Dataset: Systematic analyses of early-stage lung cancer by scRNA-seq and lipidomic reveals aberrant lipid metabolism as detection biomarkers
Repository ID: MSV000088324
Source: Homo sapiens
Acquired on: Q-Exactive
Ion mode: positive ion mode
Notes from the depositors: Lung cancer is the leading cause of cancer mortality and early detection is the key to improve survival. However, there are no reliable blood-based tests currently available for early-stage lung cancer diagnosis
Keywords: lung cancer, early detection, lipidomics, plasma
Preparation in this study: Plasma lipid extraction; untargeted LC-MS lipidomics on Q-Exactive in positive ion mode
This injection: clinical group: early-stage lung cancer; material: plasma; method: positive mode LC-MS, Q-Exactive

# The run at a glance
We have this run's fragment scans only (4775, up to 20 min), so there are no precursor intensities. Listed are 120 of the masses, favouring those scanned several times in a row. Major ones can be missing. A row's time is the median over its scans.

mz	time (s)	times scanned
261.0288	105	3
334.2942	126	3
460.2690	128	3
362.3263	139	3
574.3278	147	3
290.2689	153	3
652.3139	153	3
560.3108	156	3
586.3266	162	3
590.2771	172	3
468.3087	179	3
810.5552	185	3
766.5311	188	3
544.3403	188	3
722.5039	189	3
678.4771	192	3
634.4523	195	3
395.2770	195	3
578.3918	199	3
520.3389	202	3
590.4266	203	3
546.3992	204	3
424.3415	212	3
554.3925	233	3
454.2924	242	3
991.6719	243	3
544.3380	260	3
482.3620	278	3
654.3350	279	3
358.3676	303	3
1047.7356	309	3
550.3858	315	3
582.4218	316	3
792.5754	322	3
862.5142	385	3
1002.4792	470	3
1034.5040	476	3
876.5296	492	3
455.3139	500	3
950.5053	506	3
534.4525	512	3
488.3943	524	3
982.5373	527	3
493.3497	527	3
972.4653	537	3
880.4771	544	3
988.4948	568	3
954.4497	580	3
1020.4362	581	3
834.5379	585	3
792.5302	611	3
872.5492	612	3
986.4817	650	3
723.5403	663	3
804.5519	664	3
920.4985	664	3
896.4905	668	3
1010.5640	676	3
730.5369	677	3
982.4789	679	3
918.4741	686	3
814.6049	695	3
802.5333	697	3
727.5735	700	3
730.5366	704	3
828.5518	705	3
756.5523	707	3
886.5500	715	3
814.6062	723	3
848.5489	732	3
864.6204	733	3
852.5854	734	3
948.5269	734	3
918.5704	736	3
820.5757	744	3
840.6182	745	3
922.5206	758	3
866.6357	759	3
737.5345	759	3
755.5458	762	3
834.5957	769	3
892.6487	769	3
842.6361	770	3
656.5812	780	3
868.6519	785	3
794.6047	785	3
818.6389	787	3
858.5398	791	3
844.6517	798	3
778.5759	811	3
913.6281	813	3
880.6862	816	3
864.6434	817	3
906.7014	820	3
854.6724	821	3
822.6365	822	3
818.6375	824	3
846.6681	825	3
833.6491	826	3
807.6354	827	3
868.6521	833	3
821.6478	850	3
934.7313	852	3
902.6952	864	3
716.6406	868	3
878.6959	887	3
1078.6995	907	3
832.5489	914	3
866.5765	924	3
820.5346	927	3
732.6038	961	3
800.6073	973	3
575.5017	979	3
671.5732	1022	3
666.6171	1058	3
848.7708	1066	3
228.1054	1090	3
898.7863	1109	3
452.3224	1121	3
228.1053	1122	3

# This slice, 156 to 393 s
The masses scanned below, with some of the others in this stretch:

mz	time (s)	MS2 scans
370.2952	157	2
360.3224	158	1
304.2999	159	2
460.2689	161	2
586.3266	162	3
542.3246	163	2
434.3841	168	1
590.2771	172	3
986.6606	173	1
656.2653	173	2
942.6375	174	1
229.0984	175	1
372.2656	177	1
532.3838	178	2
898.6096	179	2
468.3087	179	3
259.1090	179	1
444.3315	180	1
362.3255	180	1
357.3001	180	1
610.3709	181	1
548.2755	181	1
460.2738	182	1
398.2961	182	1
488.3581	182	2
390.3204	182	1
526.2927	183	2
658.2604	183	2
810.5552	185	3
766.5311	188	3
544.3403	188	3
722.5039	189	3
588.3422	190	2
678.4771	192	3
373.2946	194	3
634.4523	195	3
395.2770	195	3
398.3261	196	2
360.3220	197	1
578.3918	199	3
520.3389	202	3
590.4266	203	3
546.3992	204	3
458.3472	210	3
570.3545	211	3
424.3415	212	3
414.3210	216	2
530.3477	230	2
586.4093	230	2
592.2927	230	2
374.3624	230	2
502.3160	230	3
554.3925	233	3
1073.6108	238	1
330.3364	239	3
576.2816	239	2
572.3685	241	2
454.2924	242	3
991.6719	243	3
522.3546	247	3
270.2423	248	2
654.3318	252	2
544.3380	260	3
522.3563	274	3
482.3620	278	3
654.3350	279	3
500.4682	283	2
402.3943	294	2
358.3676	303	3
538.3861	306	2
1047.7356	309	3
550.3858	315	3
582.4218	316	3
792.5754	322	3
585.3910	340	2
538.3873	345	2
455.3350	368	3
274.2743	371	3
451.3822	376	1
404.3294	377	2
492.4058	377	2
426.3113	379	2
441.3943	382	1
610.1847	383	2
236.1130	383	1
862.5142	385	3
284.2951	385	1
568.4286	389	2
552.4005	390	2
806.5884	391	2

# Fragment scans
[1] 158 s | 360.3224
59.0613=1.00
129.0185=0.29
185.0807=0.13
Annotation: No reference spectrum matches. Candidate ion formulas, none certain: C19H42N3O3+ 0.50. By mass alone: 59.0613 C2H7N2+.

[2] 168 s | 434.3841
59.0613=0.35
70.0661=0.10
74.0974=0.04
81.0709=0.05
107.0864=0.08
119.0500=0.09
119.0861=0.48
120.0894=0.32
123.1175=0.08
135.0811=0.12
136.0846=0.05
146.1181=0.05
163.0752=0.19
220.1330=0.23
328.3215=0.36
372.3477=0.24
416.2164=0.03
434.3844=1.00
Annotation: Ion formula probably C24H52NO5+.
Annotated peaks:
  70.0661 = C4H8N+
  74.0974 = C4H12N+
  81.0709 = C6H9+
  107.0864 = C8H11+
  119.0500 = C8H7O+
  119.0861 = C9H11+
  123.1175 = C9H15+
  135.0811 = C9H11O+
  146.1181 = C7H16NO2+
  328.3215 = C20H42NO2+
  372.3477 = C22H46NO3+
  434.3844 = C24H52NO5+ (precursor)
Possible structures for C24H51NO5 [M+H]+ (probability):
  CCCCCCCCCCCCCCN(CCOCCO)CCOCCOCCO (in silico), p=0.22
  none of these, p=0.78

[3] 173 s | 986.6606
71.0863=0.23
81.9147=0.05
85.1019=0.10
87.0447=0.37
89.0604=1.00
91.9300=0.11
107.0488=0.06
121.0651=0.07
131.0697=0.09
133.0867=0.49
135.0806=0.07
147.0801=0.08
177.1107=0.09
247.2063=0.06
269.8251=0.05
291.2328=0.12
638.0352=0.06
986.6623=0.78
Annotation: Tentatively CCCCCCCCCc1ccc(OCCOCCOCCOCCOCCOCCOCCOCCOCCOCCOCCOCCOCCOCCOCCOCCOCCO)cc1 or a related isomer (C49H92O18, [M+NH4]+). Likely class: Phenol ethers.
Annotated peaks:
  71.0863 = C5H11+
  85.1019 = C6H13+
  87.0447 = C4H7O2+
  89.0604 = C4H9O2+
  107.0488 = C7H7O+
  121.0651 = C8H9O+
  131.0697 = C6H11O3+
  133.0867 = C6H13O3+
  135.0806 = C9H11O+
  147.0801 = C10H11O+
  247.2063 = C17H27O+
  291.2328 = C19H31O2+
  986.6623 = C49H96NO18+ (precursor)
Possible structures for C49H92O18 [M+NH4]+ (probability):
  CCCCCCCCCc1ccc(OCCOCCOCCOCCOCCOCCOCCOCCOCCOCCOCCOCCOCCOCCOCCOCCOCCO)cc1, p=0.37
  CCCCCCC(C)(C)c1ccc(OCCOCCOCCOCCOCCOCCOCCOCCOCCOCCOCCOCCOCCOCCOCCOCCOCCO)cc1, p=0.08
  CCCCCC(C)(CC)c1ccc(OCCOCCOCCOCCOCCOCCOCCOCCOCCOCCOCCOCCOCCOCCOCCOCCOCCO)cc1, p=0.07
  none of these, p=0.48

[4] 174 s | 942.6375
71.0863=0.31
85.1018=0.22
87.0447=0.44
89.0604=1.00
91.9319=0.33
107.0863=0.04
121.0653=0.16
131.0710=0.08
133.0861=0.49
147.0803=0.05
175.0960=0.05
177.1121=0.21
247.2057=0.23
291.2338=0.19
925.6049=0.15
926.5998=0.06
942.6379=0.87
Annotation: Tentatively CCCCCCCCCc1ccc(OCCOCCOCCOCCOCCOCCOCCOCCOCCOCCOCCOCCOCCOCCOCCOCCO)cc1 or a related isomer (C47H88O17, [M+NH4]+).
Annotated peaks:
  71.0863 = C5H11+
  85.1018 = C6H13+
  87.0447 = C4H7O2+
  89.0604 = C4H9O2+
  107.0863 = C8H11+
  121.0653 = C8H9O+
  131.0710 = C6H11O3+
  133.0861 = C6H13O3+
  147.0803 = C10H11O+
  175.0960 = C8H15O4+
  177.1121 = C8H17O4+
  247.2057 = C17H27O+
  291.2338 = C19H31O2+
  942.6379 = C47H92NO17+ (precursor)
Possible structures for C47H88O17 [M+NH4]+ (probability):
  CCCCCCCCCc1ccc(OCCOCCOCCOCCOCCOCCOCCOCCOCCOCCOCCOCCOCCOCCOCCOCCO)cc1, p=0.37
  CCCCCCC(C)(C)c1ccc(OCCOCCOCCOCCOCCOCCOCCOCCOCCOCCOCCOCCOCCOCCOCCOCCO)cc1, p=0.07
  CCCCCC(C)(CC)c1ccc(OCCOCCOCCOCCOCCOCCOCCOCCOCCOCCOCCOCCOCCOCCOCCOCCO)cc1, p=0.06
  CCCC(C)(CC(C)C)c1ccc(OCCOCCOCCOCCOCCOCCOCCOCCOCCOCCOCCOCCOCCOCCOCCOCCO)cc1, p=0.06
  none of these, p=0.44

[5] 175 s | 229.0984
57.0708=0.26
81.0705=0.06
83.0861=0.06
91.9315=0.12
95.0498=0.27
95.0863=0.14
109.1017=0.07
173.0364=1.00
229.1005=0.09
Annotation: C11H18O3P+; most likely C11H17O3P as [M+H]+. No structure assigned. Likely class: Benzene and substituted derivatives.
Annotated peaks:
  57.0708 = C4H9+
  81.0705 = C6H9+
  83.0861 = C6H11+
  95.0863 = C7H11+
  109.1017 = C8H13+
  173.0364 = C7H10O3P+
  229.1005 = C11H18O3P+ (precursor)
Possible structures for C11H17O3P [M+H]+ (probability):
  (4-tert-butylphenoxy)-methylphosphinic acid, CC(C)(C)c1ccc(OP(C)(=O)O)cc1, p=0.10
  [butoxy(methyl)phosphoryl]oxybenzene, CCCCOP(C)(=O)Oc1ccccc1, p=0.05
  none of these, p=0.85

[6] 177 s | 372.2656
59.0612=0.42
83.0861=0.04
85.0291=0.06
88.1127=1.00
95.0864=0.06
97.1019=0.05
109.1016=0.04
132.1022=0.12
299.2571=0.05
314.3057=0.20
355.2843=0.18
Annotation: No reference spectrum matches. No formula scored well. By mass alone: 97.1019 C7H13+, 95.0864 C7H11+, 88.1127 C5H14N+, 85.0291 C4H5O2+, 59.0612 C2H7N2+.

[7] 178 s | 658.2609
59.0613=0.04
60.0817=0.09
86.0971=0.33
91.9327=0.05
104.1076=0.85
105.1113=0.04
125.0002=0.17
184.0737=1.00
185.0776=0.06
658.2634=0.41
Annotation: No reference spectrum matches. No formula scored well. By mass alone: 104.1076 C5H14NO+, 86.0971 C5H12N+, 60.0817 C3H10N+. Commonly read as 104.1076 (choline), though other structures fit.

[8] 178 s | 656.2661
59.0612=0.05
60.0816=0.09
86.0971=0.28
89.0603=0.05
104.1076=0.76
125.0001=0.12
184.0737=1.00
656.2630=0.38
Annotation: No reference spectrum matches. Candidate ion formulas, none certain: C30H38N7O10+ 0.10. By mass alone: 104.1076 C5H14NO+, 89.0603 C4H9O2+, 86.0971 C5H12N+, 60.0816 C3H10N+, 59.0612 C2H7N2+. Commonly read as 104.1076 (choline), though other structures fit.

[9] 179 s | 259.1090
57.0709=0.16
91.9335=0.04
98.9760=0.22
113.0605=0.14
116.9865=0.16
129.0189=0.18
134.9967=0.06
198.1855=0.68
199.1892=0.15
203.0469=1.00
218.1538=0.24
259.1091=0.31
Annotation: [M+H]+ of C12H19O4P; best candidate, uncertain: (4-tert-butylphenyl) dimethyl phosphate, COP(=O)(OC)Oc1ccc(C(C)(C)C)cc1.

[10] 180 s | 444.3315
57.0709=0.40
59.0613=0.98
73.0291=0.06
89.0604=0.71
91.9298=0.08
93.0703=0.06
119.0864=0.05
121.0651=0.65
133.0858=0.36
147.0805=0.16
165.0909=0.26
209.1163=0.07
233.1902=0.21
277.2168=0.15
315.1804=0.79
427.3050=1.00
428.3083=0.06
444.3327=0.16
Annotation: [M+NH4]+ of C24H42O6, probably CC(C)(C)CC(C)(C)c1ccc(OCCOCCOCCOCCOCCO)cc1. Likely class: Benzene and substituted derivatives.
Annotated peaks:
  57.0709 = C4H9+ (*C(C)(C)C)
  73.0291 = C3H5O2+
  93.0703 = C7H9+
  119.0864 = C9H11+
  121.0651 = C8H9O+
  147.0805 = C10H11O+
  165.0909 = C10H13O2+
  233.1902 = C16H25O+ (*CCOc1ccc(C(C)(C)CC(C)(C)C)cc1)
  315.1804 = C16H27O6+ (*c1ccc(OCCOCCOCCOCCOCCO)cc1)
  427.3050 = C24H43O6+
  444.3327 = C24H46NO6+ (precursor)
Possible structures for C24H42O6 [M+NH4]+ (probability):
  CC(C)(C)CC(C)(C)c1ccc(OCCOCCOCCOCCOCCO)cc1, p=0.72
  none of these, p=0.28

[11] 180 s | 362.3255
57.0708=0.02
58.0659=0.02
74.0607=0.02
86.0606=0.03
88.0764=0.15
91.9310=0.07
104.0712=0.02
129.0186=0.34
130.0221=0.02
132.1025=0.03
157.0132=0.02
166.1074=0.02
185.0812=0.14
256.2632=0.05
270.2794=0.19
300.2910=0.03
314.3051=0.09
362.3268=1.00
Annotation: Composition C20H44NO4+; not identified further.

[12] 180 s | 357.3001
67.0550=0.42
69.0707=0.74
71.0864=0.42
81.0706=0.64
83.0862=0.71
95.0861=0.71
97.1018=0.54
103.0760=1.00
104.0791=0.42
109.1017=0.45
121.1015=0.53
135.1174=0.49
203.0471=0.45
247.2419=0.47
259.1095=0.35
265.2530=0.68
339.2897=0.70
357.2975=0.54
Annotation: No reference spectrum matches. No formula scored well. Precursor loses H2O to 339.2897. By mass alone: 135.1174 C10H15+, 121.1015 C9H13+, 109.1017 C8H13+, 97.1018 C7H13+, 95.0861 C7H11+, 83.0862 C6H11+, 81.0706 C6H9+, 71.0864 C5H11+, 69.0707 C5H9+, 67.0550 C5H7+.

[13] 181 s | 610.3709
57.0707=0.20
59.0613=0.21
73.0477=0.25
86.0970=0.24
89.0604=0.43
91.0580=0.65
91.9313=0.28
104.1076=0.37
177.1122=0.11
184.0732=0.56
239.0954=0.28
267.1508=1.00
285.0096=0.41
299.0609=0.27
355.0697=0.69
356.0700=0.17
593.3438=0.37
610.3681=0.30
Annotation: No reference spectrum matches. No formula scored well. By mass alone: 104.1076 C5H14NO+, 89.0604 C4H9O2+, 86.0970 C5H12N+, 59.0613 C2H7N2+, 57.0707 C4H9+. Commonly read as 104.1076 (choline), 89.0604 (polyethylene glycol unit), though other structures fit.

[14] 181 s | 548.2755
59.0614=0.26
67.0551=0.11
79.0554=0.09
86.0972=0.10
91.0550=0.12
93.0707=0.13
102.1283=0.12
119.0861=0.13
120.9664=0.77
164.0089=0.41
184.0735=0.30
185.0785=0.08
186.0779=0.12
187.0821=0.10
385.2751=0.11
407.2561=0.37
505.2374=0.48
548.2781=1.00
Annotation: Composition C27H44NNaO7P+; not identified further. Likely class: Glycerophospholipids.
Annotated peaks:
  67.0551 = C5H7+
  79.0554 = C6H7+
  86.0972 = C5H12N+
  91.0550 = C7H7+
  93.0707 = C7H9+
  102.1283 = C6H16N+
  119.0861 = C9H11+
  164.0089 = C2H8NNaO4P+
  186.0779 = C8H12NO4+
  505.2374 = C25H39NaO7P+
  548.2781 = C27H44NNaO7P+ (precursor)

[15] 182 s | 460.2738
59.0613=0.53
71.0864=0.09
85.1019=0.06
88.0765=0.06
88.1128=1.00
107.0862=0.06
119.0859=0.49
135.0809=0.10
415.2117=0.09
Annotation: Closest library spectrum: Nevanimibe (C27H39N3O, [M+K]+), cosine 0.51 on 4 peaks; too weak to name it. No formula scored well. By mass alone: 119.0859 C9H11+, 107.0862 C8H11+, 88.1128 C5H14N+, 88.0765 C4H10NO+, 85.1019 C6H13+, 71.0864 C5H11+, 59.0613 C2H7N2+.

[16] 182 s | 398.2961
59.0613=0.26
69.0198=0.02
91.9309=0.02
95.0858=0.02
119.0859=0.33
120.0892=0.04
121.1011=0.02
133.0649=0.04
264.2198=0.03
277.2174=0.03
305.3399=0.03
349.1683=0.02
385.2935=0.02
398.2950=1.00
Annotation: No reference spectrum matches. No formula scored well. By mass alone: 119.0859 C9H11+, 95.0858 C7H11+, 59.0613 C2H7N2+.

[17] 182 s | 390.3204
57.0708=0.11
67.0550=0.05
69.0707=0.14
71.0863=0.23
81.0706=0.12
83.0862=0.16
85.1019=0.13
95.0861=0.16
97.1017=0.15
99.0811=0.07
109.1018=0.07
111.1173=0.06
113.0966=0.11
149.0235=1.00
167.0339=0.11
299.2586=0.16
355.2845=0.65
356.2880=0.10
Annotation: C21H44NO5+; most likely C21H40O5 as [M+NH4]+. No structure assigned.
Annotated peaks:
  57.0708 = C4H9+
  67.0550 = C5H7+
  69.0707 = C5H9+
  71.0863 = C5H11+
  81.0706 = C6H9+
  83.0862 = C6H11+
  85.1019 = C6H13+
  95.0861 = C7H11+
  97.1017 = C7H13+
  99.0811 = C6H11O+
  109.1018 = C8H13+
  111.1173 = C8H15+
  113.0966 = C7H13O+
  299.2586 = C18H35O3+
  355.2845 = C21H39O4+

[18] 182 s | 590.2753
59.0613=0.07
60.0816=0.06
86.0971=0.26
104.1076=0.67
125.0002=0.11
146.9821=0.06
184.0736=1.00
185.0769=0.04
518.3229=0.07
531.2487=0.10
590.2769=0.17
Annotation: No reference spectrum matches. No formula scored well. By mass alone: 104.1076 C5H14NO+, 86.0971 C5H12N+, 60.0816 C3H10N+, 59.0613 C2H7N2+. Commonly read as 104.1076 (choline), though other structures fit.

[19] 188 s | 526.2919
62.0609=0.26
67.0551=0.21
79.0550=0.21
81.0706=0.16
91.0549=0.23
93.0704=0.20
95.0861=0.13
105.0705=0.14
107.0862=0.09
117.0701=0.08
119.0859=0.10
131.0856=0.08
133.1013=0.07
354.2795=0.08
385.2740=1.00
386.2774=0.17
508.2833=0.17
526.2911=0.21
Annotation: [M+H]+ of LPE 22:6, C27H44NO7P (rule-based lipid annotation).
Annotated peaks:
  62.0609 = C2H8NO+
  67.0551 = C5H7+
  79.0550 = C6H7+
  81.0706 = C6H9+
  91.0549 = C7H7+
  93.0704 = C7H9+
  95.0861 = C7H11+
  105.0705 = C8H9+
  107.0862 = C8H11+
  117.0701 = C9H9+
  119.0859 = C9H11+
  131.0856 = C10H11+
  133.1013 = C10H13+
  508.2833 = C27H43NO6P+
  526.2911 = C27H45NO7P+ (precursor)

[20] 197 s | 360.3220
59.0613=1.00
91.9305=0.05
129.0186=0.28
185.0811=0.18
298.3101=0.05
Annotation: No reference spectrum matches. Candidate ion formulas, none certain: C19H42N3O3+ 0.47. By mass alone: 59.0613 C2H7N2+.

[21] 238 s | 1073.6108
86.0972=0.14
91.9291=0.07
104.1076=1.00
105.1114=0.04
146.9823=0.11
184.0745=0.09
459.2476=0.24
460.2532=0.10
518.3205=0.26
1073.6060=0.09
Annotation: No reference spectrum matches. No formula scored well. By mass alone: 104.1076 C5H14NO+, 86.0972 C5H12N+. Commonly read as 104.1076 (choline), though other structures fit.

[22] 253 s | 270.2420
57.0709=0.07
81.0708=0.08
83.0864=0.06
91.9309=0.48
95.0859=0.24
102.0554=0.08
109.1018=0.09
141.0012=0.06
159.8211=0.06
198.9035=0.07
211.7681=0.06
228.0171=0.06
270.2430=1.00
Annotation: Ion formula probably C16H32NO2+.

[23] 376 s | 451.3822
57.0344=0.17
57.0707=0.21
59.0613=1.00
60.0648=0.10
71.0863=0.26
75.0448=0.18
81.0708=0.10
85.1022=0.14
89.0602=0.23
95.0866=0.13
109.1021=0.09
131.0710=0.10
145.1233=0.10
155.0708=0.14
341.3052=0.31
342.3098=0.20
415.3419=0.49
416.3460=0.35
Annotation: Ion formula probably C24H52NO6+. The selected precursor is its M+1 isotope peak.

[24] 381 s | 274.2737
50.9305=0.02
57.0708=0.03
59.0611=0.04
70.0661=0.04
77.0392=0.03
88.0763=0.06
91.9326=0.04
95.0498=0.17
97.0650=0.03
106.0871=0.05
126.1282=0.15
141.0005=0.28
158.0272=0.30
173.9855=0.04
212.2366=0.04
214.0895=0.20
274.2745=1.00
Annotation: Composition C16H36NO2+; not identified further.

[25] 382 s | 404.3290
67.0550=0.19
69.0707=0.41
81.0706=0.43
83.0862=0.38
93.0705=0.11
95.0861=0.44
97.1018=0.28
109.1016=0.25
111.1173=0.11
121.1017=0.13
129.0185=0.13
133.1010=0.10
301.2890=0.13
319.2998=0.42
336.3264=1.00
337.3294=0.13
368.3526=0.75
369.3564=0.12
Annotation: Ion formula probably C23H47ClNO2+.
Annotated peaks:
  67.0550 = C5H7+
  69.0707 = C5H9+
  81.0706 = C6H9+
  83.0862 = C6H11+
  93.0705 = C7H9+
  95.0861 = C7H11+
  97.1018 = C7H13+
  109.1016 = C8H13+
  111.1173 = C8H15+
  121.1017 = C9H13+
  133.1010 = C10H13+
  336.3264 = C22H42NO+
  368.3526 = C23H46NO2+

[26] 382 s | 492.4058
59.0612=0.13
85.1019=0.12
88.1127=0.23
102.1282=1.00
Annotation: Ion formula probably C30H54NO4+.
Annotated peaks:
  85.1019 = C6H13+
  88.1127 = C5H14N+
  102.1282 = C6H16N+

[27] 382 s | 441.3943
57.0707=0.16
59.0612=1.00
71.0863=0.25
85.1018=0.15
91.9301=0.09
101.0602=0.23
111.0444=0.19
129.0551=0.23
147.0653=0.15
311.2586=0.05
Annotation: C27H53O4+; most likely C27H52O4 as [M+H]+. No structure assigned. Likely class: Fatty Acyls.
Annotated peaks:
  57.0707 = C4H9+
  71.0863 = C5H11+
  85.1018 = C6H13+
  101.0602 = C5H9O2+
  111.0444 = C6H7O2+
  129.0551 = C6H9O3+
  147.0653 = C6H11O4+
  311.2586 = C19H35O3+
Possible structures for C27H52O4 [M+H]+ (probability):
  CCCCCCCCCCCCCOC(=O)CCCCC(=O)OCCCCCCCC (in silico), p=0.14
  none of these, p=0.86

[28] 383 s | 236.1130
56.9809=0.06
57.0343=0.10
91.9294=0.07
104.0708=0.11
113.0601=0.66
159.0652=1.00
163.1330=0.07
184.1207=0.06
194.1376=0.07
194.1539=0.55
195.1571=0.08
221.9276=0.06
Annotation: [M+NH4]+ of C9H14O6; probably triacetin, CC(=O)OCC(COC(C)=O)OC(C)=O or a near isomer.
Annotated peaks:
  57.0343 = C3H5O+
  113.0601 = C6H9O2+
  159.0652 = C7H11O4+
Possible structures for C9H14O6 [M+NH4]+ (probability):
  triacetin, CC(=O)OCC(COC(C)=O)OC(C)=O, p=0.40
  1,1-diacetyloxypropan-2-yl acetate, CC(=O)OC(C)C(OC(C)=O)OC(C)=O, p=0.04
  none of these, p=0.56

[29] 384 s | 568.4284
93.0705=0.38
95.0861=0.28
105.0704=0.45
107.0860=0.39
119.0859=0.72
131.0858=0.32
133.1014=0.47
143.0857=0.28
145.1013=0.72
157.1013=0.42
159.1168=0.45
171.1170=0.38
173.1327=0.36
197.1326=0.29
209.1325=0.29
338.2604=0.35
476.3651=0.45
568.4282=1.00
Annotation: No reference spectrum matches. No formula scored well. By mass alone: 119.0859 C9H11+, 107.0860 C8H11+, 105.0704 C8H9+, 95.0861 C7H11+, 93.0705 C7H9+.

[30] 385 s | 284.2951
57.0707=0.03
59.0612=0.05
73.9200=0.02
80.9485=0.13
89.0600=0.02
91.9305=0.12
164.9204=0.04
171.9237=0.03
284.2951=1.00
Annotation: Composition C18H38NO+; not identified further. This scan alone may not settle the call.

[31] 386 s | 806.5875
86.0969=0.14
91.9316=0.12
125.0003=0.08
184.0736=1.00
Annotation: A weak lead: PC 35:1;O2, C43H84NO10P, [M+H]+.
Annotated peaks:
  86.0969 = C5H12N+
  125.0003 = C2H6O4P+

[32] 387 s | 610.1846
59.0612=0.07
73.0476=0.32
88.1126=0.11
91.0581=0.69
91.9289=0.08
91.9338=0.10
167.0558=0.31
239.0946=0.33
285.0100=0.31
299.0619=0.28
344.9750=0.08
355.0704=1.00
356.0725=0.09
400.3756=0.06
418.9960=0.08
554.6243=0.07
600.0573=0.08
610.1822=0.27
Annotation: Likely siloxane background ion.

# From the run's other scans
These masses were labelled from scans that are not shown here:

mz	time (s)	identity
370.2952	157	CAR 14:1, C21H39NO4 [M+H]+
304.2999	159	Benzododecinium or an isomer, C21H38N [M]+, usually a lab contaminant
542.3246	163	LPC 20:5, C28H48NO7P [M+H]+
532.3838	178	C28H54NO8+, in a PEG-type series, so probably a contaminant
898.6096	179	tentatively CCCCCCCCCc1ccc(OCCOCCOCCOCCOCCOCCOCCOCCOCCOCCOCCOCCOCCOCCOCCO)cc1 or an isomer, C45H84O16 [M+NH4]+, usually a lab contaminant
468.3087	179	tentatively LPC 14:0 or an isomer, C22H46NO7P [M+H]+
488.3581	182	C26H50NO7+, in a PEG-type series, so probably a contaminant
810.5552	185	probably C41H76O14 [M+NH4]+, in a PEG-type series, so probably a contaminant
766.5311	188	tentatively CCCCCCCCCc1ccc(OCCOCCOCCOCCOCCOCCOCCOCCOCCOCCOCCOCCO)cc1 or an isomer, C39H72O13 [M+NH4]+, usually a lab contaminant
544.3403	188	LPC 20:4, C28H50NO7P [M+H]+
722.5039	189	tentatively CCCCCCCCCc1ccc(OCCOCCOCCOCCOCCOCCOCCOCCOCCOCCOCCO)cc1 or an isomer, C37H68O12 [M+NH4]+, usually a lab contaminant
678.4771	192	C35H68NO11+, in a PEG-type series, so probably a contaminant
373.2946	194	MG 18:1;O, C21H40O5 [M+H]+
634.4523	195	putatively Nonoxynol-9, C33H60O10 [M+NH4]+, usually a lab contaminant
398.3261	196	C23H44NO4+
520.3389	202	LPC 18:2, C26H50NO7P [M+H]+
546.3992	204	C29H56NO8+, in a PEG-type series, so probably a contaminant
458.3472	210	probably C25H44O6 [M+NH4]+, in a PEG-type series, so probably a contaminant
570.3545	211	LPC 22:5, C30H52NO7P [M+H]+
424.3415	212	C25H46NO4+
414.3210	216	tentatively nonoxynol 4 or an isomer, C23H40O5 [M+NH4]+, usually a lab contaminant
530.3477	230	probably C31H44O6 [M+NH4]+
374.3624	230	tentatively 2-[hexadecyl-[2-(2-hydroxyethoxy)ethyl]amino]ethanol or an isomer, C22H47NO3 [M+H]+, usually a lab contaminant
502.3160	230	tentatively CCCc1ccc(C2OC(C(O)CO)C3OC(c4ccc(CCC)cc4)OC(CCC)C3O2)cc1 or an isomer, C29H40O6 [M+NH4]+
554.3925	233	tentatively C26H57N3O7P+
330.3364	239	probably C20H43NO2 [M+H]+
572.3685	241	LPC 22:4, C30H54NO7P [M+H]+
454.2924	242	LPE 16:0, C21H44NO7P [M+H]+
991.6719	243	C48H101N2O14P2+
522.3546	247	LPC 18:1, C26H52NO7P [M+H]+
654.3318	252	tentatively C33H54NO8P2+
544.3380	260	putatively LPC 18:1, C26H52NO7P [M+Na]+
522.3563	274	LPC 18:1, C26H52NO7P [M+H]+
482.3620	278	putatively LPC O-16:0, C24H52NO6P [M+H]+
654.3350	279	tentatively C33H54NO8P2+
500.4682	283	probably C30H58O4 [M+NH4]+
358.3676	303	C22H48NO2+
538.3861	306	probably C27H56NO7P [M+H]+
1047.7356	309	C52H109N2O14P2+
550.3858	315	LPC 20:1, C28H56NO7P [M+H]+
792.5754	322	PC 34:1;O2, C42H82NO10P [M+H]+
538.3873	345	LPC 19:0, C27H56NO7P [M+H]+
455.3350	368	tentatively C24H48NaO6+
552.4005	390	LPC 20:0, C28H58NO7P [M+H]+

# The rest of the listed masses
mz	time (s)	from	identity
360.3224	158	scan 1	unassigned
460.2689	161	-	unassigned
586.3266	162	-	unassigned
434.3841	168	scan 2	tentatively C24H52NO5+
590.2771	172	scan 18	unassigned
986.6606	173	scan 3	tentatively CCCCCCCCCc1ccc(OCCOCCOCCOCCOCCOCCOCCOCCOCCOCCOCCOCCOCCOCCOCCOCCOCCO)cc1 or an isomer, C49H92O18 [M+NH4]+, usually a lab contaminant
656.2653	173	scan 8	unassigned
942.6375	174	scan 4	tentatively CCCCCCCCCc1ccc(OCCOCCOCCOCCOCCOCCOCCOCCOCCOCCOCCOCCOCCOCCOCCOCCO)cc1 or an isomer, C47H88O17 [M+NH4]+, usually a lab contaminant
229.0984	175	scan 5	probably C11H17O3P [M+H]+
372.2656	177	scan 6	unassigned
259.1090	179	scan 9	tentatively (4-tert-butylphenyl) dimethyl phosphate, C12H19O4P [M+H]+
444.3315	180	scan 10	likely CC(C)(C)CC(C)(C)c1ccc(OCCOCCOCCOCCOCCO)cc1, C24H42O6 [M+NH4]+, usually a lab contaminant
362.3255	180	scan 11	probably C20H44NO4+
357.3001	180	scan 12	unassigned
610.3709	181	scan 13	unassigned
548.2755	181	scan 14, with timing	probably [M+Na]+ of the molecule that gives 526.2927 (LPE 22:6)
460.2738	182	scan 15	unassigned
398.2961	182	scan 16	unassigned
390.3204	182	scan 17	probably C21H40O5 [M+NH4]+
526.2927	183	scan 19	LPE 22:6, C27H44NO7P [M+H]+
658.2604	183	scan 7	unassigned
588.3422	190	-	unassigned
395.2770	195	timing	probably [M+Na]+ of the molecule that gives 373.2946 (MG 18:1;O)
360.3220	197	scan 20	unassigned
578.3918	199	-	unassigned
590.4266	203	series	likely an ethoxylated polymer, in a series 44.026 Da apart in neutral mass
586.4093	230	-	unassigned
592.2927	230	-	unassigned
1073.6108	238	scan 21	unassigned
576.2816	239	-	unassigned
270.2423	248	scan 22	tentatively C16H32NO2+
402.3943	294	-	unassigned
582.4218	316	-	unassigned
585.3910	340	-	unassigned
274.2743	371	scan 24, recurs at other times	probably C16H36NO2+ (perhaps background, or a peak's tail)
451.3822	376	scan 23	perhaps an isotope peak of C24H52NO6+
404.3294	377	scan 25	tentatively C23H47ClNO2+
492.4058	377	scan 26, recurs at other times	tentatively C30H54NO4+ (perhaps background, or a peak's tail)
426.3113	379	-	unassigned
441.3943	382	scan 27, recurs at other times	probably C27H52O4 [M+H]+ (perhaps background, or a peak's tail)
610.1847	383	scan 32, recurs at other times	probably a siloxane background ion (perhaps background, or a peak's tail)
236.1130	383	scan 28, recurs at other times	likely triacetin or an isomer, C9H14O6 [M+NH4]+ (perhaps background, or a peak's tail)
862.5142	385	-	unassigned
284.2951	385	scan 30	probably C18H38NO+
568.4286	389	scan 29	unassigned
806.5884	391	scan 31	tentatively PC 35:1;O2, C43H84NO10P [M+H]+

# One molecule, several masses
- At 183 s, 2 masses probably come from one molecule, LPE 22:6 (C27H44NO7P): 526.2927 [M+H]+ and 548.2755 [M+Na]+.
- At 194 s, 2 masses probably come from one molecule, MG 18:1;O (C21H40O5): 373.2946 [M+H]+ and 395.2770 [M+Na]+.